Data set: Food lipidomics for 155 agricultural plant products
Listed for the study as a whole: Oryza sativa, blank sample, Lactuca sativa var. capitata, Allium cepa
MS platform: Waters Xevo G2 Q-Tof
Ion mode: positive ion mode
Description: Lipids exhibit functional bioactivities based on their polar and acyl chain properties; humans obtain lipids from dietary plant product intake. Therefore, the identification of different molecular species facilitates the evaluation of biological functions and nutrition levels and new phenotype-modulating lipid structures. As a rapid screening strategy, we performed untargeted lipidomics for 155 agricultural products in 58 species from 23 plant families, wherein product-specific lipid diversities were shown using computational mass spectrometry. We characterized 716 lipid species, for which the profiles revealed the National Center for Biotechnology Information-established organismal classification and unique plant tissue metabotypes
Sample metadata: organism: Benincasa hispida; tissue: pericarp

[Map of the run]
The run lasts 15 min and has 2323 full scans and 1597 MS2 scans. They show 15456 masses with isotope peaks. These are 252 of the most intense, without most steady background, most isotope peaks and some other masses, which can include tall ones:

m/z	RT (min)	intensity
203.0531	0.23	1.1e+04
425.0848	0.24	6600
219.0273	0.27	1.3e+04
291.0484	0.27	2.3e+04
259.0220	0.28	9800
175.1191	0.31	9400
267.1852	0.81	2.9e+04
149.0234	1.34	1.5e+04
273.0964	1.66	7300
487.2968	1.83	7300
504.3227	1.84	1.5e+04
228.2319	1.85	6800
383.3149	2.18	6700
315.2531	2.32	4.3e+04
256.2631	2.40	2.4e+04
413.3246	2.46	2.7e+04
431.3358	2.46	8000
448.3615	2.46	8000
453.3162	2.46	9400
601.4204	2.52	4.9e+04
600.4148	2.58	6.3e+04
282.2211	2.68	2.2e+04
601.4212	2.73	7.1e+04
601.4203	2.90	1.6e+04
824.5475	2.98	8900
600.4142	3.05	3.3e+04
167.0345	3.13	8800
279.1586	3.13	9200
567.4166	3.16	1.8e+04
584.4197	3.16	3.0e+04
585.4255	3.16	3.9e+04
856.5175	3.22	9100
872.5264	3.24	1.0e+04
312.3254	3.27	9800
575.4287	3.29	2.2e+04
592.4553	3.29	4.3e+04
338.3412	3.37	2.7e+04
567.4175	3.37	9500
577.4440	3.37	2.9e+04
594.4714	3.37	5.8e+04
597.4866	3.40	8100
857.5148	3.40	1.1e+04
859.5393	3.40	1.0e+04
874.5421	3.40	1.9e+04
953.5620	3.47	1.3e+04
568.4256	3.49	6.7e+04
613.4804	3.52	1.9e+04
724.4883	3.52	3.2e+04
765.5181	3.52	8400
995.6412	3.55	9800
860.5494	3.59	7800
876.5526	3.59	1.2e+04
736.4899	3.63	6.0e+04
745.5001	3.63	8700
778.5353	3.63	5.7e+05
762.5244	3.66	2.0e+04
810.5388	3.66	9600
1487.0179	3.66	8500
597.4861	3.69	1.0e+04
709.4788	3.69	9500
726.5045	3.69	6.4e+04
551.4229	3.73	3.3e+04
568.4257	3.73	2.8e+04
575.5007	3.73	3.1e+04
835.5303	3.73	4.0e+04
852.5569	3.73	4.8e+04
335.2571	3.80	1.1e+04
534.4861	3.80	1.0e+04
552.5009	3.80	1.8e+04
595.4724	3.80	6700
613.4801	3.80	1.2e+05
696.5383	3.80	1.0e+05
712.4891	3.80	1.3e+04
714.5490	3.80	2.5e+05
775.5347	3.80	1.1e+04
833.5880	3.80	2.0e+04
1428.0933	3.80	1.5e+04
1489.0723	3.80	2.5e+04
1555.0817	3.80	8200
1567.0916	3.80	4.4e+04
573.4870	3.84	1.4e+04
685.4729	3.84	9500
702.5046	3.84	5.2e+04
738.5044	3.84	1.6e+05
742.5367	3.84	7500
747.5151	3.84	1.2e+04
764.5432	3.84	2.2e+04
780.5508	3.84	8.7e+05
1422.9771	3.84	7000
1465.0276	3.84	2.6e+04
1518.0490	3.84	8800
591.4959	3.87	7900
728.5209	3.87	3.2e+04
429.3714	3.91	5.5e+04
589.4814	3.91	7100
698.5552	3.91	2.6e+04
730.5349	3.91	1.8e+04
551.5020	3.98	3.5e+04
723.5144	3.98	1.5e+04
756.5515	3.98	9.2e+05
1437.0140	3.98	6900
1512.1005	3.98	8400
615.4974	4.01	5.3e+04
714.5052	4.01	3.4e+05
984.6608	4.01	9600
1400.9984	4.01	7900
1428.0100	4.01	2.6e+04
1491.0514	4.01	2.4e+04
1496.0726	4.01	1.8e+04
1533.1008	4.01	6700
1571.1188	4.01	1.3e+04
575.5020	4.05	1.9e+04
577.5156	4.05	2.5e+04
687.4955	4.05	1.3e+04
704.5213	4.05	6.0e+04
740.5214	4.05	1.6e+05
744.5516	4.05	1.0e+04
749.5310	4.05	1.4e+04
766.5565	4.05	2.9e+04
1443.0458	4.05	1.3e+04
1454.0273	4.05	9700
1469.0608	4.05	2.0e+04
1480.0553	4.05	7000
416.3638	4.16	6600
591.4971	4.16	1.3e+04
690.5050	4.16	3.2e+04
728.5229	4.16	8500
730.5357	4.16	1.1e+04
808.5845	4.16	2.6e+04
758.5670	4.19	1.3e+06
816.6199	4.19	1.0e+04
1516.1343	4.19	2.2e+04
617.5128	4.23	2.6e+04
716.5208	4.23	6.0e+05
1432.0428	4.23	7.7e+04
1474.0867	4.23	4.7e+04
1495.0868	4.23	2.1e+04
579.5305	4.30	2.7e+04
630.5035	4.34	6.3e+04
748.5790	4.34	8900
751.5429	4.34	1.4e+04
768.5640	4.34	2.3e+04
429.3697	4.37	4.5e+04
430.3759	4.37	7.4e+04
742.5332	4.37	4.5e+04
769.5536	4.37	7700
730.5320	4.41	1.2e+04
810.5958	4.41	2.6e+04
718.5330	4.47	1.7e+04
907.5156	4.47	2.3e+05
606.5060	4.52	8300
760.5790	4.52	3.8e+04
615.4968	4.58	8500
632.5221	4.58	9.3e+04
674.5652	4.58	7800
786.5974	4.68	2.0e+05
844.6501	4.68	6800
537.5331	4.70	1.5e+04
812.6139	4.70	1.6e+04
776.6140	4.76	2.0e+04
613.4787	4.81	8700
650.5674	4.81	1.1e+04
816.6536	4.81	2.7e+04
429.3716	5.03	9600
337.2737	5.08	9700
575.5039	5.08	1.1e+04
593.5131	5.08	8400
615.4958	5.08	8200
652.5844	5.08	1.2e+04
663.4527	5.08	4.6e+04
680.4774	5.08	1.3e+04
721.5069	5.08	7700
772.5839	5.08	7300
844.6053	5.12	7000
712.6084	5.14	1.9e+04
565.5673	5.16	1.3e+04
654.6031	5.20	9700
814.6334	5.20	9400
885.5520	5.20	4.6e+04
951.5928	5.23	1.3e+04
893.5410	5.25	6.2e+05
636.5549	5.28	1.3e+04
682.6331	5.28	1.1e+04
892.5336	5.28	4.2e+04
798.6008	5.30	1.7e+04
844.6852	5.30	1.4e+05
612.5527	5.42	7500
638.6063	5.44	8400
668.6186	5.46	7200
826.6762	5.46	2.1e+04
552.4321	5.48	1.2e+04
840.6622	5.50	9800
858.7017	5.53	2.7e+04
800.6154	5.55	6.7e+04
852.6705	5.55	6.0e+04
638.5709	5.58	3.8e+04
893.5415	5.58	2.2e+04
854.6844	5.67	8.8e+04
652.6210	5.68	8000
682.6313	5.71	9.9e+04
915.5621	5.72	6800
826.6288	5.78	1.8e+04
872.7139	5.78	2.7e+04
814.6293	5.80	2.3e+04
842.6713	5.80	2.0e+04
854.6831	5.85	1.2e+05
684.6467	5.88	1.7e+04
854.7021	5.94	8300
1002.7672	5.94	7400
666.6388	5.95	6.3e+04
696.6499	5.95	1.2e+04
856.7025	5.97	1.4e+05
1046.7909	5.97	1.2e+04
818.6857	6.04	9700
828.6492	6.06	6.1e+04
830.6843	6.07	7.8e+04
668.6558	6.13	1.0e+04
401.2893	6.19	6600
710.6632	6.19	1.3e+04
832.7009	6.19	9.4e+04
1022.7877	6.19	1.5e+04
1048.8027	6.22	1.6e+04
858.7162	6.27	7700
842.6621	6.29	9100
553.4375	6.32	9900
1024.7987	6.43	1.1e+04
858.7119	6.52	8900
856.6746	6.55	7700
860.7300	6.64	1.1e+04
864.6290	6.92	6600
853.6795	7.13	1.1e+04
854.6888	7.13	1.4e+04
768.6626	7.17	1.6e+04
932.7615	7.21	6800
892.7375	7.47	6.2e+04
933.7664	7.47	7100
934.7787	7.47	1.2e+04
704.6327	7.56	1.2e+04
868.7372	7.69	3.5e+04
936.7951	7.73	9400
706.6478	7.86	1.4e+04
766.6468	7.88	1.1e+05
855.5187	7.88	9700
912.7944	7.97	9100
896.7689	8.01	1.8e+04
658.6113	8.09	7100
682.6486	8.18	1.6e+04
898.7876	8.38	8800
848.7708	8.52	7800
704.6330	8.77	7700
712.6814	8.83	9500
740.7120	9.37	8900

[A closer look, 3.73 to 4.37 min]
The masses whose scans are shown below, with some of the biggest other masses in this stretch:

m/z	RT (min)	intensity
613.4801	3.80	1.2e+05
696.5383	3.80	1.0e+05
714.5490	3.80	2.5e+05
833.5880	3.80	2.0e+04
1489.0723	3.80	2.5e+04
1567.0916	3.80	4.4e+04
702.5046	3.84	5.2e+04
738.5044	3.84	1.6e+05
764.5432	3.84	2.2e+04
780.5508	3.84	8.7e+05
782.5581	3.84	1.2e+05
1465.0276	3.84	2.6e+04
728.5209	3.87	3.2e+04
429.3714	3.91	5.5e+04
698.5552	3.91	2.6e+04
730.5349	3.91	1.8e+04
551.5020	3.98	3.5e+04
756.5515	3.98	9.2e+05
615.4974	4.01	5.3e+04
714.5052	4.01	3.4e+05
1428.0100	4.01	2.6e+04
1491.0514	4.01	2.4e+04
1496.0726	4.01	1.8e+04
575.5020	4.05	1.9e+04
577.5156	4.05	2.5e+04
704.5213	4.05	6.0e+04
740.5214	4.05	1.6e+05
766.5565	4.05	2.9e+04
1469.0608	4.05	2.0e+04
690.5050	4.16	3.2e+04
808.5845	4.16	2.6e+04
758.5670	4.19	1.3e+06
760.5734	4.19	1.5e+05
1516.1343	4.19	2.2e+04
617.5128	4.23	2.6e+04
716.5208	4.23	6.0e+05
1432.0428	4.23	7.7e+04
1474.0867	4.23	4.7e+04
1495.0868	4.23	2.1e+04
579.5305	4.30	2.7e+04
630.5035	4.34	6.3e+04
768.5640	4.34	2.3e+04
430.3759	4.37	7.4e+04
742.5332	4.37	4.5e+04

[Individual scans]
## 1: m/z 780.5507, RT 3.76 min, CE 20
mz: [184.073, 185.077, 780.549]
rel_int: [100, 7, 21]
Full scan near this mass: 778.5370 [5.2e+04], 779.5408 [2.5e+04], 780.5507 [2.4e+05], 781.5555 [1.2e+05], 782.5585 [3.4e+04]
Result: C44H79NO8P+; most likely C44H78NO8P as [M+H]+. No structure assigned. Class: Glycerophospholipids. This scan alone may not settle the call.
Peak formulas, by exact mass: 184.073 = C5H15NO4P+; 780.549 = C44H79NO8P+ (precursor)

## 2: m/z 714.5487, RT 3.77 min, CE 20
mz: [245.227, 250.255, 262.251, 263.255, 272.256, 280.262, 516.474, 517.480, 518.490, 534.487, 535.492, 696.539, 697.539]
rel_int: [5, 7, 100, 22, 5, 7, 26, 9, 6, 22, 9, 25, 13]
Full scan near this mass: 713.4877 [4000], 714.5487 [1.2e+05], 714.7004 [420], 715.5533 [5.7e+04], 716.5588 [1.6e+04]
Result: A weak lead: HexCer 34:2;O3, C40H75NO9, [M+H]+.
Peak formulas, by exact mass: 245.227 = C18H29+; 250.255 = C17H32N+; 262.251 = C18H32N+; 272.256 = C16H34NO2+; 280.262 = C18H34NO+; 516.474 = C34H62NO2+; 518.490 = C34H64NO2+; 534.487 = C34H64NO3+; 696.539 = C40H74NO8+ (loss of H2O)

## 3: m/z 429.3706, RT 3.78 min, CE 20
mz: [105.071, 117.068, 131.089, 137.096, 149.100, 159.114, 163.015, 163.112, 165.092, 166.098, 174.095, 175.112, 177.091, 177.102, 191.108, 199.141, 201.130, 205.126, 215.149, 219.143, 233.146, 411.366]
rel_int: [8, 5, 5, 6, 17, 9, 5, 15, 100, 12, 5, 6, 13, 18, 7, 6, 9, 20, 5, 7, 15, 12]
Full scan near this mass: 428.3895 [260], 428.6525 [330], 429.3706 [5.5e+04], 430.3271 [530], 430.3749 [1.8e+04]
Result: Best ion formula, uncertain: C29H49O2+.
Peak formulas, by exact mass: 105.071 = C8H9+; 137.096 = C9H13O+; 163.112 = C11H15O+; 165.092 = C10H13O2+; 175.112 = C12H15O+; 177.091 = C11H13O2+; 191.108 = C12H15O2+; 411.366 = C29H47O+ (loss of H2O)

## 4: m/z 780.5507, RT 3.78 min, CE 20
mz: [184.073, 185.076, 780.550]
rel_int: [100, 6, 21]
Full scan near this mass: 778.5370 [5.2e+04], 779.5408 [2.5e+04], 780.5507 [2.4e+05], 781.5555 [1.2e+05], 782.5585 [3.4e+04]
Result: C44H79NO8P+; most likely C44H78NO8P as [M+H]+. No structure assigned. Class: Glycerophospholipids. This scan alone may not settle the call.
Peak formulas, by exact mass: 184.073 = C5H15NO4P+; 780.550 = C44H79NO8P+ (precursor)

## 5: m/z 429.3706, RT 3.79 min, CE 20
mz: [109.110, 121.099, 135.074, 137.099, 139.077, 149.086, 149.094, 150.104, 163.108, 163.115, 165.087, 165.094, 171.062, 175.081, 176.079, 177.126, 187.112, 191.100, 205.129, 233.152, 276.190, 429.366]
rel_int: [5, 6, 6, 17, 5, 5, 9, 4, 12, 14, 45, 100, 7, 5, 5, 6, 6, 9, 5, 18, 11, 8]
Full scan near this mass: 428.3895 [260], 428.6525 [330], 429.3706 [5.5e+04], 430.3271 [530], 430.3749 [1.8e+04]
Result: Best ion formula, uncertain: C29H49O2+. This scan alone may not settle the call. Much of the strong signal is not assigned to this ion.

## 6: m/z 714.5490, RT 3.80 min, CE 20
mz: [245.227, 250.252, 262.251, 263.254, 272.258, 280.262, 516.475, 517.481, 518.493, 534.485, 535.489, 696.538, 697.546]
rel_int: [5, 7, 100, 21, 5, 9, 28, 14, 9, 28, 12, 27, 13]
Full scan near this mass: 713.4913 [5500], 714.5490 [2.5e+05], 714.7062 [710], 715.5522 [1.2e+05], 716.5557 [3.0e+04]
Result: A weak lead: HexCer 34:2;O3, C40H75NO9, [M+H]+.
Peak formulas, by exact mass: 245.227 = C18H29+; 250.252 = C17H32N+; 262.251 = C18H32N+; 272.258 = C16H34NO2+; 280.262 = C18H34NO+; 516.475 = C34H62NO2+; 518.493 = C34H64NO2+; 534.485 = C34H64NO3+; 696.538 = C40H74NO8+ (loss of H2O)

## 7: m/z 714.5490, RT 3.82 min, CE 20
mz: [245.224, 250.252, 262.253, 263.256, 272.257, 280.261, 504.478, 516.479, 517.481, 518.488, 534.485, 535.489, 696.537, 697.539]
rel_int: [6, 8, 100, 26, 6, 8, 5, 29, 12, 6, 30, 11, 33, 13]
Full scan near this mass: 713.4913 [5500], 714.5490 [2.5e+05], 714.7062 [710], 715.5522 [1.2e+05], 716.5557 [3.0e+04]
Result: A weak lead: HexCer 34:2;O3, C40H75NO9, [M+H]+.
Peak formulas, by exact mass: 245.224 = C18H29+; 250.252 = C17H32N+; 262.253 = C18H32N+; 272.257 = C16H34NO2+; 280.261 = C18H34NO+; 504.478 = C33H62NO2+; 516.479 = C34H62NO2+; 518.488 = C34H64NO2+; 534.485 = C34H64NO3+; 696.537 = C40H74NO8+ (loss of H2O)

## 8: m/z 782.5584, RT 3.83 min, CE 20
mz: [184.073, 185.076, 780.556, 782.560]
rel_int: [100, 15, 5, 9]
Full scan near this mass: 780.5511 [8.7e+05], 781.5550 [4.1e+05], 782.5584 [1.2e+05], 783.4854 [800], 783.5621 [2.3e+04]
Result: Likely the lipid PC 36:5 (C44H78NO8P, [M+H]+). The selected precursor is its M+2 isotope peak.

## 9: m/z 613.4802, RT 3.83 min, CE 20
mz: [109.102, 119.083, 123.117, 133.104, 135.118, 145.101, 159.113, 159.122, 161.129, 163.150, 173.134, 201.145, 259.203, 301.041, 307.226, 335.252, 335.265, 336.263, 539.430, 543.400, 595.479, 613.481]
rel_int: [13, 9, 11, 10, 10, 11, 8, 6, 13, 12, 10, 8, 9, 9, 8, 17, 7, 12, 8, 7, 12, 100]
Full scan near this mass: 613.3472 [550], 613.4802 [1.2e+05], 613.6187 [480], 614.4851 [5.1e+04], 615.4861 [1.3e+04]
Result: The ion is C39H65O5+. This scan alone may not settle the call.

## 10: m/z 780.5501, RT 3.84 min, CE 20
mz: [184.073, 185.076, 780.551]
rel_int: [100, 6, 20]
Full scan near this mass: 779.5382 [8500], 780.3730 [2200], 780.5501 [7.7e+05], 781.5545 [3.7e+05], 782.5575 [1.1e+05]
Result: C44H79NO8P+; most likely C44H78NO8P as [M+H]+. No structure assigned. Class: Glycerophospholipids. This scan alone may not settle the call.
Peak formulas, by exact mass: 184.073 = C5H15NO4P+; 780.551 = C44H79NO8P+ (precursor)

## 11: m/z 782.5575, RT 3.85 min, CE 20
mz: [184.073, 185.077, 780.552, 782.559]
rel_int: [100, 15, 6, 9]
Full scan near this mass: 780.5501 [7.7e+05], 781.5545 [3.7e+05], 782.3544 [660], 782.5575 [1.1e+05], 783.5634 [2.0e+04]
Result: Likely the lipid PC 36:5 (C44H78NO8P, [M+H]+). The selected precursor is its M+2 isotope peak.

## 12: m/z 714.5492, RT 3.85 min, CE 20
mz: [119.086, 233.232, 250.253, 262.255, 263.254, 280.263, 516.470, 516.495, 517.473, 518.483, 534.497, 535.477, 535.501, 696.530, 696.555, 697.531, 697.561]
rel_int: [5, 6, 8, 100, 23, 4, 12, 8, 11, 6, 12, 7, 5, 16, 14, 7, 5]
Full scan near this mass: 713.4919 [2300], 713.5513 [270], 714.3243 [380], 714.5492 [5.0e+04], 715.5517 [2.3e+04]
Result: C40H76NO9+; most likely C40H75NO9 as [M+H]+. No structure assigned. Class: Sphingolipids.
Peak formulas, by exact mass: 119.086 = C9H11+; 250.253 = C17H32N+; 262.255 = C18H32N+; 280.263 = C18H34NO+; 516.495 = C31H66NO4+; 517.473 = C38H61+; 535.477 = C34H63O4+

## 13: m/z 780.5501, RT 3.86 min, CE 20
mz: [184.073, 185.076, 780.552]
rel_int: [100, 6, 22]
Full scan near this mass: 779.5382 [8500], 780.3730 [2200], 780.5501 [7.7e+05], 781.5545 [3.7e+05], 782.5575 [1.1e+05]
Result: C44H79NO8P+; most likely C44H78NO8P as [M+H]+. No structure assigned. Class: Glycerophospholipids. This scan alone may not settle the call.
Peak formulas, by exact mass: 184.073 = C5H15NO4P+; 780.552 = C44H79NO8P+ (precursor)

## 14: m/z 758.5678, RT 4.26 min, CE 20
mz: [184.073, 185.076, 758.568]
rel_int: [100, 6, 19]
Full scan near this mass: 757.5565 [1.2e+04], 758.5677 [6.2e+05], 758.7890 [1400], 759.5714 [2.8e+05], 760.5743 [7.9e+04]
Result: A weak lead: PC 34:2, C42H80NO8P, [M+H]+.
Peak formulas, by exact mass: 184.073 = C5H15NO4P+; 758.568 = C42H81NO8P+ (precursor)

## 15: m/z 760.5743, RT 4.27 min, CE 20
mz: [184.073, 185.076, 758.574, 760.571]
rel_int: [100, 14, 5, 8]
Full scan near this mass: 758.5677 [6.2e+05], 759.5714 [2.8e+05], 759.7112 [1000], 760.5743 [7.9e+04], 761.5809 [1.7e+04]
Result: Likely the lipid PC 34:2 (C42H80NO8P, [M+H]+). The selected precursor is its M+2 isotope peak.

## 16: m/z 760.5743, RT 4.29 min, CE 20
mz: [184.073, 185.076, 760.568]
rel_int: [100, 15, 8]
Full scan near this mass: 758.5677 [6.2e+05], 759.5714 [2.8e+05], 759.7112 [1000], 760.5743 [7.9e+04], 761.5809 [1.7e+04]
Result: Likely the lipid PC 34:2 (C42H80NO8P, [M+H]+). The selected precursor is its M+2 isotope peak.

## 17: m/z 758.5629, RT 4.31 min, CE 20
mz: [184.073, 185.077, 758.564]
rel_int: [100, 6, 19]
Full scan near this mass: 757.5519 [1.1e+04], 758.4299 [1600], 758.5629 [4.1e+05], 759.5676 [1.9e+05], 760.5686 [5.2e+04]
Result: C42H81NO8P+; most likely C42H80NO8P as [M+H]+. No structure assigned. Class: Glycerophospholipids. This scan alone may not settle the call.
Peak formulas, by exact mass: 184.073 = C5H15NO4P+; 758.564 = C42H81NO8P+ (precursor)

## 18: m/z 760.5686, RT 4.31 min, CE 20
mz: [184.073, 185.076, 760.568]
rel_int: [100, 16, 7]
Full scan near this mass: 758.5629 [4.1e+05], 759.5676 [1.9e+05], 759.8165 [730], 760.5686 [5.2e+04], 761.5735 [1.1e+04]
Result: Likely the lipid PC 34:2 (C42H80NO8P, [M+H]+). The selected precursor is its M+2 isotope peak.

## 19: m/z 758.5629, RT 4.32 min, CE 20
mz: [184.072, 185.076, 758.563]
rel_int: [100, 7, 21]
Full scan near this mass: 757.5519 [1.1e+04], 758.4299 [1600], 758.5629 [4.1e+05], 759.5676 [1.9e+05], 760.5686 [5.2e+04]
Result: C42H81NO8P+; most likely C42H80NO8P as [M+H]+. No structure assigned. Class: Glycerophospholipids. This scan alone may not settle the call.
Peak formulas, by exact mass: 184.072 = C5H15NO4P+; 758.563 = C42H81NO8P+ (precursor)

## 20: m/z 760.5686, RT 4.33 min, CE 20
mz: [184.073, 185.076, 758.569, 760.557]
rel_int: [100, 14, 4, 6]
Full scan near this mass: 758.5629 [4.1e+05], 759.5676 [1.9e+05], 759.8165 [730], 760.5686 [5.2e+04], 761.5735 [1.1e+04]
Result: Likely the lipid PC 34:2 (C42H80NO8P, [M+H]+). The selected precursor is its M+2 isotope peak.

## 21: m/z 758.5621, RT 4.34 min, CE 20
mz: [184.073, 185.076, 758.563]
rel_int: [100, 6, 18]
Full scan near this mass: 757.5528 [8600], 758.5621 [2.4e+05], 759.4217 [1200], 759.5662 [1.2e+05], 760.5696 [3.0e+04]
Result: C42H81NO8P+; most likely C42H80NO8P as [M+H]+. No structure assigned. Class: Glycerophospholipids. This scan alone may not settle the call.
Peak formulas, by exact mass: 184.073 = C5H15NO4P+; 758.563 = C42H81NO8P+ (precursor)

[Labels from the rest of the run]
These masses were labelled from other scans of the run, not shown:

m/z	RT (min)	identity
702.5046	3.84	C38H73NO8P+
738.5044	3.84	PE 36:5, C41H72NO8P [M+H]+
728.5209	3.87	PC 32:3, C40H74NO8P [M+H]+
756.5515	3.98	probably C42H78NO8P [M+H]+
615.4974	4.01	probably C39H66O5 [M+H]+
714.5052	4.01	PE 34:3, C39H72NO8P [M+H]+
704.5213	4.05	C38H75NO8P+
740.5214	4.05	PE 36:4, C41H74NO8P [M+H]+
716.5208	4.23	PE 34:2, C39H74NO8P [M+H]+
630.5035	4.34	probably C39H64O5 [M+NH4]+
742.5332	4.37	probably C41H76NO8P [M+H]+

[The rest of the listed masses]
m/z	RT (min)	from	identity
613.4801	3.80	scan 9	probably C39H65O5+
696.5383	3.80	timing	probably [M+H-H2O]+ of the molecule that gives 714.5490 (tentatively HexCer 34:2;O3)
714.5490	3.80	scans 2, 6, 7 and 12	tentatively HexCer 34:2;O3, C40H75NO9 [M+H]+
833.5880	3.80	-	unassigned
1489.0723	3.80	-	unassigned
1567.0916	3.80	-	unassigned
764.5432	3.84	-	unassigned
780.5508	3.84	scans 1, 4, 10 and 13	probably C44H78NO8P [M+H]+
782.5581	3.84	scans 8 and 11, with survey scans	probably an isotope peak of 780.5508
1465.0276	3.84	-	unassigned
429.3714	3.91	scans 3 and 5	tentatively C29H49O2+
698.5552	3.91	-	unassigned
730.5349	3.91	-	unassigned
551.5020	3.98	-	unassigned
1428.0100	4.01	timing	probably [2M+H]+ of the molecule that gives 714.5052 (PE 34:3)
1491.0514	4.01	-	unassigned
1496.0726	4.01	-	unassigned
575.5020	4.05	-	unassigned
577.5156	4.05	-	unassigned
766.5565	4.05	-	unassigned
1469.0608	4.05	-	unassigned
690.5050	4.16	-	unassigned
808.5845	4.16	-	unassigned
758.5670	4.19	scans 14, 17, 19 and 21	tentatively PC 34:2, C42H80NO8P [M+H]+
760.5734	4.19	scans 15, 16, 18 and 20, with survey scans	probably an isotope peak of 758.5670
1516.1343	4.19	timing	probably [2M+H]+ of the molecule that gives 758.5670 (tentatively PC 34:2)
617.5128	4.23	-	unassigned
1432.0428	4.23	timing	probably [2M+H]+ of the molecule that gives 716.5208 (PE 34:2)
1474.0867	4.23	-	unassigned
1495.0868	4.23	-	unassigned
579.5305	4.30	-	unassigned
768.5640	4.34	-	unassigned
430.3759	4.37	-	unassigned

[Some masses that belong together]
- At 3.80 min, 2 masses probably come from one molecule, tentatively HexCer 34:2;O3 (C40H75NO9): 714.5490 [M+H]+ and 696.5383 [M+H-H2O]+.
- At 4.01 min, 2 masses probably come from one molecule, PE 34:3 (C39H72NO8P): 714.5052 [M+H]+ and 1428.0100 [2M+H]+.
- At 4.19 min, 2 masses probably come from one molecule, tentatively PC 34:2 (C42H80NO8P): 758.5670 [M+H]+ and 1516.1343 [2M+H]+.
- At 4.23 min, 2 masses probably come from one molecule, PE 34:2 (C39H74NO8P): 716.5208 [M+H]+ and 1432.0428 [2M+H]+.